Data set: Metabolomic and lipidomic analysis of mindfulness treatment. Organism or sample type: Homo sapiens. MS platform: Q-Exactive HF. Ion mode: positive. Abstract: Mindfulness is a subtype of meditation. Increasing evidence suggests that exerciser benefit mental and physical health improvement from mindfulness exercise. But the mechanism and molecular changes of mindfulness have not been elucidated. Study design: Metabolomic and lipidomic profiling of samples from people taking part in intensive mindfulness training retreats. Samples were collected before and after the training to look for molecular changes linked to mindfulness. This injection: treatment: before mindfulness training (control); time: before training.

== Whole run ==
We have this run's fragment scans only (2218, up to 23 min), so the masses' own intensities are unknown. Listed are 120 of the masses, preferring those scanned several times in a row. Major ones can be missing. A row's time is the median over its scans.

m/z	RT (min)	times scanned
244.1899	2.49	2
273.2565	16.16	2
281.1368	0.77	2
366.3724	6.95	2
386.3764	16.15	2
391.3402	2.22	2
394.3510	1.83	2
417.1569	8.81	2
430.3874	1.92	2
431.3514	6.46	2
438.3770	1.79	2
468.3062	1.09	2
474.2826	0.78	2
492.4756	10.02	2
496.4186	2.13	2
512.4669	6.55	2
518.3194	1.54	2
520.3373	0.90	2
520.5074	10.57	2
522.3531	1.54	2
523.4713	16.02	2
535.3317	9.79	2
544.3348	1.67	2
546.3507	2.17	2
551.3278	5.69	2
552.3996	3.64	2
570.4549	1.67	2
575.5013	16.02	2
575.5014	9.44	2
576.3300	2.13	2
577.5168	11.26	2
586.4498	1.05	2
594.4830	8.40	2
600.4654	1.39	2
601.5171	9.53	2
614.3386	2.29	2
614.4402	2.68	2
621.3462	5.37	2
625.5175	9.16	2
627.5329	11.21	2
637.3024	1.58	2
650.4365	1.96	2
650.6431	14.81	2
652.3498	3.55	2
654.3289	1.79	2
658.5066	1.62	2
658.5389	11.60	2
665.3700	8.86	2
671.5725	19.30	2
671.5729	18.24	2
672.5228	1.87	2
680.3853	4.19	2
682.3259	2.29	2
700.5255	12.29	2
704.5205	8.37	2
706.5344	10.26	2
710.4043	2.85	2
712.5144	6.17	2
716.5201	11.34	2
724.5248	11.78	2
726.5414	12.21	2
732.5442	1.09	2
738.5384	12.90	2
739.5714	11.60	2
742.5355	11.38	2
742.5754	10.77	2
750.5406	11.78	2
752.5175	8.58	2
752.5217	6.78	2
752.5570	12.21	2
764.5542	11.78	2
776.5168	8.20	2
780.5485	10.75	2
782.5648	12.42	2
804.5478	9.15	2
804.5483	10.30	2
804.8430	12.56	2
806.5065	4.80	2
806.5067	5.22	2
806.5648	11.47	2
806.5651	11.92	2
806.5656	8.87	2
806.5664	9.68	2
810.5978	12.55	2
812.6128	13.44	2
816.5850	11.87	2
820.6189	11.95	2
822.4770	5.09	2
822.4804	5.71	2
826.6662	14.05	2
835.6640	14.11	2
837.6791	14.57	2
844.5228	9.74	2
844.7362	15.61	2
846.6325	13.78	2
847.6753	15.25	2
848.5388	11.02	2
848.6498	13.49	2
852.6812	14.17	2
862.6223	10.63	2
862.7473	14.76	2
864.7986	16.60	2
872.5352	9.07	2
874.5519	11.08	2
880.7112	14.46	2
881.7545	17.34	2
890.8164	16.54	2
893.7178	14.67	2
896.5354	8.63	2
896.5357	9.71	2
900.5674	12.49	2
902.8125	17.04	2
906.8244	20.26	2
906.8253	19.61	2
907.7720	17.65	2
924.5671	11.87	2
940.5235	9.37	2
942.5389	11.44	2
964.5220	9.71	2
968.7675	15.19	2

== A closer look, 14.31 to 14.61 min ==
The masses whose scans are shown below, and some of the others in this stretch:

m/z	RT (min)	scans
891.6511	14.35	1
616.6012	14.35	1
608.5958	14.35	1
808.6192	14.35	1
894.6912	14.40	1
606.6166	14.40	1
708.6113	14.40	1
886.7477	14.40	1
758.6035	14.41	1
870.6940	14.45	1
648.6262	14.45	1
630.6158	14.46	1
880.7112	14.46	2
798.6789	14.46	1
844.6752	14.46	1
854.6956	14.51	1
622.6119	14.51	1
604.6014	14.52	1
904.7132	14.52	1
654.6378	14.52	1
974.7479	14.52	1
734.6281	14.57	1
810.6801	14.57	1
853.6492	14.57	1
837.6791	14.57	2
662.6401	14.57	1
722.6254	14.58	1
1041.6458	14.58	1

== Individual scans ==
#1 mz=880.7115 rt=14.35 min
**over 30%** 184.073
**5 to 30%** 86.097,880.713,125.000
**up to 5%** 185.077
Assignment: Fragments: 184.073 C5H15NO4P+, 125.000 C2H6O4P+, 86.097 C5H12N+. Lipid: PC O-44:4 (C52H98NO7P, [M+H]+). Only the total of carbons and double bonds is known.

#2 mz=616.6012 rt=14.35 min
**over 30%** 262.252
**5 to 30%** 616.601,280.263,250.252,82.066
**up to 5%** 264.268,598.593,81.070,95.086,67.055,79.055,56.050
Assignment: Assigned product ions: 598.593 C41H76NO+, 280.263 C18H34NO+, 264.268 C18H34N+, 262.252 C18H32N+, 250.252 C17H32N+, 82.066 C5H8N+. Tentatively the lipid Cer 41:2;O2 (C41H79NO3, [M+H-H2O]+).

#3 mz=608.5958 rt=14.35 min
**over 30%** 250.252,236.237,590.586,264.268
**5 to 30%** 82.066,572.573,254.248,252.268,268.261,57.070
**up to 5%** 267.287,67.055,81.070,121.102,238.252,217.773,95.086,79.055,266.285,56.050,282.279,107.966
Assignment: Peaks explained: 590.586 C39H76NO2+, 250.252 C17H32N+, 236.237 C16H30N+. Fragments are those of a ceramide. Mass fits Cer 39:1;O2, C39H77NO3, as [M+H]+. Only the total of carbons and double bonds is known.

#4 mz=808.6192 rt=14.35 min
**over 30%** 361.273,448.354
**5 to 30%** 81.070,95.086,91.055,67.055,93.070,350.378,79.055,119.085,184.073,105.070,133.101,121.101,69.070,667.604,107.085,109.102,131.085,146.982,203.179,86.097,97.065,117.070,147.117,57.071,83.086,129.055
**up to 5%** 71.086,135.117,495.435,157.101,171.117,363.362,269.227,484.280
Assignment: Composition C47H87NO7P+; not identified further. Likely class: Glycerophospholipids.

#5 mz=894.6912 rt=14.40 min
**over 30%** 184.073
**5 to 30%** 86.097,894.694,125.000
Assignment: Assigned ions: 184.073 C5H15NO4P+, 86.097 C5H12N+. Fragments are those of a phosphatidylcholine. Mass fits PC 44:4, C52H96NO8P, as [M+H]+. Only the total of carbons and double bonds is known.

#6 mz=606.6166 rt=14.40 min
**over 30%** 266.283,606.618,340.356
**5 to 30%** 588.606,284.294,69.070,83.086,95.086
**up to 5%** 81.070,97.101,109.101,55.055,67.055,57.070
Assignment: Peaks explained: 588.606 C40H78NO+, 340.356 C22H46NO+, 266.283 C18H36N+. Composition C40H80NO2+; not identified further. Likely class: Sphingolipids.

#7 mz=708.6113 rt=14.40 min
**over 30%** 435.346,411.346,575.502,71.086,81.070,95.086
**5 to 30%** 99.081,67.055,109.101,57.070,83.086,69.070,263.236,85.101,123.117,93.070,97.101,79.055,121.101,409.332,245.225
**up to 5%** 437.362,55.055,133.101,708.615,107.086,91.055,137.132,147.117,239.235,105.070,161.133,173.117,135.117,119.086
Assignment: Peaks explained: 435.346 C27H47O4+, 411.346 C25H47O4+. triacylglycerol; TG 40:2; C43H78O6; [M+NH4]+. Sum composition; the individual chains are not resolved.

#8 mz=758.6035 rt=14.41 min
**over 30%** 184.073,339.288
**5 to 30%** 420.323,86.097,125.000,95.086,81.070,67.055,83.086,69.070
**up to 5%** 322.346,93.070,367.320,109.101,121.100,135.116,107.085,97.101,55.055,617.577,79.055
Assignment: Assigned ions: 420.323 C22H47NO4P+, 339.288 C21H39O3+, 184.073 C5H15NO4P+, 125.000 C2H6O4P+, 95.086 C7H11+, 86.097 C5H12N+. Composition C43H85NO7P+; not identified further. Likely class: Glycerophospholipids.

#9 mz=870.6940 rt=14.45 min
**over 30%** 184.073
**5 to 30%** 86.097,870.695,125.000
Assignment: Assigned product ions: 184.073 C5H15NO4P+, 125.000 C2H6O4P+, 86.097 C5H12N+. Likely formula C50H96NO8P ([M+H]+, ion C50H97NO8P+). Likely class: Glycerophospholipids.

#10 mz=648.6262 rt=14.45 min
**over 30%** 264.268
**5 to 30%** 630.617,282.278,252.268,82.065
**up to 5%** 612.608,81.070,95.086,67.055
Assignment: [M+H]+ of Cer 18:1;O2/24:1, C42H81NO3 (rule-based lipid annotation). Double-bond positions are not determined.

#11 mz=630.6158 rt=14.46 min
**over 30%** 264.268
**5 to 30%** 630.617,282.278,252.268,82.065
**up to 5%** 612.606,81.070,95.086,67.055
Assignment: Comes out with scan 10, and together they fit one molecule, C42H81NO3, as [M+H]+ there and [M+H-H2O]+ here. The ion is then C42H80NO2+.

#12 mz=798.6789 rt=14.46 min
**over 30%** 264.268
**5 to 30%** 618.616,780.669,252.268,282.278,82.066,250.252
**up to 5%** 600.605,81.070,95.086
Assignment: Fragment formulas: 780.669 C47H90NO7+, 264.268 C18H34N+, 252.268 C17H34N+. [M+H]+ of HexCer 18:1;O2/23:0, C47H91NO8 (rule-based lipid annotation). Double-bond positions are not determined.

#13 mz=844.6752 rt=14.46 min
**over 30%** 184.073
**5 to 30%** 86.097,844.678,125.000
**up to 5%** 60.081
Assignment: Peaks explained: 184.073 C5H15NO4P+, 125.000 C2H6O4P+, 86.097 C5H12N+. Fragments are those of a phosphatidylcholine. Mass fits PC 40:1, C48H94NO8P, as [M+H]+.

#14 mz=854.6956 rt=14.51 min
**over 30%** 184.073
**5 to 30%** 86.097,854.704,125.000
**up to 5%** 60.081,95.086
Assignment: Assigned product ions: 184.073 C5H15NO4P+, 86.097 C5H12N+. Lipid: PC O-42:3 (C50H96NO7P, [M+H]+). Only the total of carbons and double bonds is known.

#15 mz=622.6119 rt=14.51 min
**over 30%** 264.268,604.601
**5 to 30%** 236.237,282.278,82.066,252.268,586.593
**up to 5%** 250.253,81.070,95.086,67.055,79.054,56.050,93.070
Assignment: Assigned ions: 604.601 C40H78NO2+, 264.268 C18H34N+. Cer 18:1;O2/22:0, C40H79NO3, [M+H]+; ceramide by its class-specific fragments. Double-bond positions are not determined.

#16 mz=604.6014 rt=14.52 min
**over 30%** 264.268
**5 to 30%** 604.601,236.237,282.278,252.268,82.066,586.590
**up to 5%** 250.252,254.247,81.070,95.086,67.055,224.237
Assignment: Comes out with scan 15, and the two masses fit one molecule, C40H79NO3, as [M+H]+ there and [M+H-H2O]+ here. So this ion is probably C40H78NO2+.

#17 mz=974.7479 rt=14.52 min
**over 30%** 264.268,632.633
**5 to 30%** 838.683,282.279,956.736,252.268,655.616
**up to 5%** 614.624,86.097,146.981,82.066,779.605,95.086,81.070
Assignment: Fragment formulas: 956.736 C54H102NO12+, 632.633 C42H82NO2+, 614.624 C42H80NO+, 282.279 C18H36NO+, 264.268 C18H34N+, 252.268 C17H34N+. Likely formula C54H103NO13 ([M+H]+, ion C54H104NO13+). Likely class: Sphingolipids.

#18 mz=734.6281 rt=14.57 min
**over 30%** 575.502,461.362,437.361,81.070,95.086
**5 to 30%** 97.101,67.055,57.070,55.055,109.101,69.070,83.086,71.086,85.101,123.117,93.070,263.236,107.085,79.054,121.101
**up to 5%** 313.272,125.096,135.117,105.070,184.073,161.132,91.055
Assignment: Assigned ions: 575.502 C37H67O4+, 461.362 C29H49O4+, 97.101 C7H13+, 95.086 C7H11+, 81.070 C6H9+, 67.055 C5H7+. Lipid: TG 42:3 (C45H80O6, [M+NH4]+). Sum composition; the individual chains are not resolved.

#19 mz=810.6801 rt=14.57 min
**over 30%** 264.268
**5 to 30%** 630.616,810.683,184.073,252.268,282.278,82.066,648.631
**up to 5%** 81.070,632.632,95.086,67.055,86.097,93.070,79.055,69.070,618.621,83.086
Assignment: Peaks explained: 630.616 C42H80NO2+, 264.268 C18H34N+. Fragments are those of a hexosylceramide. Mass fits HexCer 18:1;O2/24:1, C48H91NO8, as [M+H]+.

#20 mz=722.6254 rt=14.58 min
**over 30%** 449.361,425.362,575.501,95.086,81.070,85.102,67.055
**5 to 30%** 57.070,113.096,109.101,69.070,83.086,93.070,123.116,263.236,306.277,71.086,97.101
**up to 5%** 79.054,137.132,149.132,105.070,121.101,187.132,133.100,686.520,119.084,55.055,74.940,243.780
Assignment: [M+NH4]+ of TG 41:2, C44H80O6 (rule-based lipid annotation).

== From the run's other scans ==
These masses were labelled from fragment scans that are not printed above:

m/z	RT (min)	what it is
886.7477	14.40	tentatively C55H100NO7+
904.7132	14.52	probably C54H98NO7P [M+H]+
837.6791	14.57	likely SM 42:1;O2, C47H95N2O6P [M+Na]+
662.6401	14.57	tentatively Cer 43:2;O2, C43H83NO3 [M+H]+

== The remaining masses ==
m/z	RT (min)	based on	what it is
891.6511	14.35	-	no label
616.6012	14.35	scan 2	tentatively Cer 41:2;O2, C41H79NO3 [M+H-H2O]+
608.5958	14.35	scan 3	Cer 39:1;O2, C39H77NO3 [M+H]+
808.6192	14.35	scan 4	C47H87NO7P+
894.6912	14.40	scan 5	PC 44:4, C52H96NO8P [M+H]+
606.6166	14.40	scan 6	C40H80NO2+
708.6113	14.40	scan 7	TG 40:2, C43H78O6 [M+NH4]+
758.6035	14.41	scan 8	C43H85NO7P+
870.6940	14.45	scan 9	probably C50H96NO8P [M+H]+
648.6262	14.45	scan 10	Cer 18:1;O2/24:1, C42H81NO3 [M+H]+
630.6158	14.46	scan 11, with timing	probably [M+H-H2O]+ of the molecule that gives 648.6262 (Cer 18:1;O2/24:1)
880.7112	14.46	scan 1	PC O-44:4, C52H98NO7P [M+H]+
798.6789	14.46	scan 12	HexCer 18:1;O2/23:0, C47H91NO8 [M+H]+
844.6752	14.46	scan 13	PC 40:1, C48H94NO8P [M+H]+
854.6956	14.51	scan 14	PC O-42:3, C50H96NO7P [M+H]+
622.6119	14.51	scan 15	Cer 18:1;O2/22:0, C40H79NO3 [M+H]+
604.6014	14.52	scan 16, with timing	probably [M+H-H2O]+ of the molecule that gives 622.6119 (Cer 18:1;O2/22:0)
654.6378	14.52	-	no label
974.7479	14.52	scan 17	probably C54H103NO13 [M+H]+
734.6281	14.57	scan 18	TG 42:3, C45H80O6 [M+NH4]+
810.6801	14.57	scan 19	HexCer 18:1;O2/24:1, C48H91NO8 [M+H]+
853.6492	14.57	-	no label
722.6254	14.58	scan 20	TG 41:2, C44H80O6 [M+NH4]+
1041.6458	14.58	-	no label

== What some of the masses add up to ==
- At 14.45 min, 2 masses probably come from one molecule, Cer 18:1;O2/24:1 (C42H81NO3): 648.6262 [M+H]+ and 630.6158 [M+H-H2O]+.
- At 14.51 min, 2 masses probably come from one molecule, Cer 18:1;O2/22:0 (C40H79NO3): 622.6119 [M+H]+ and 604.6014 [M+H-H2O]+.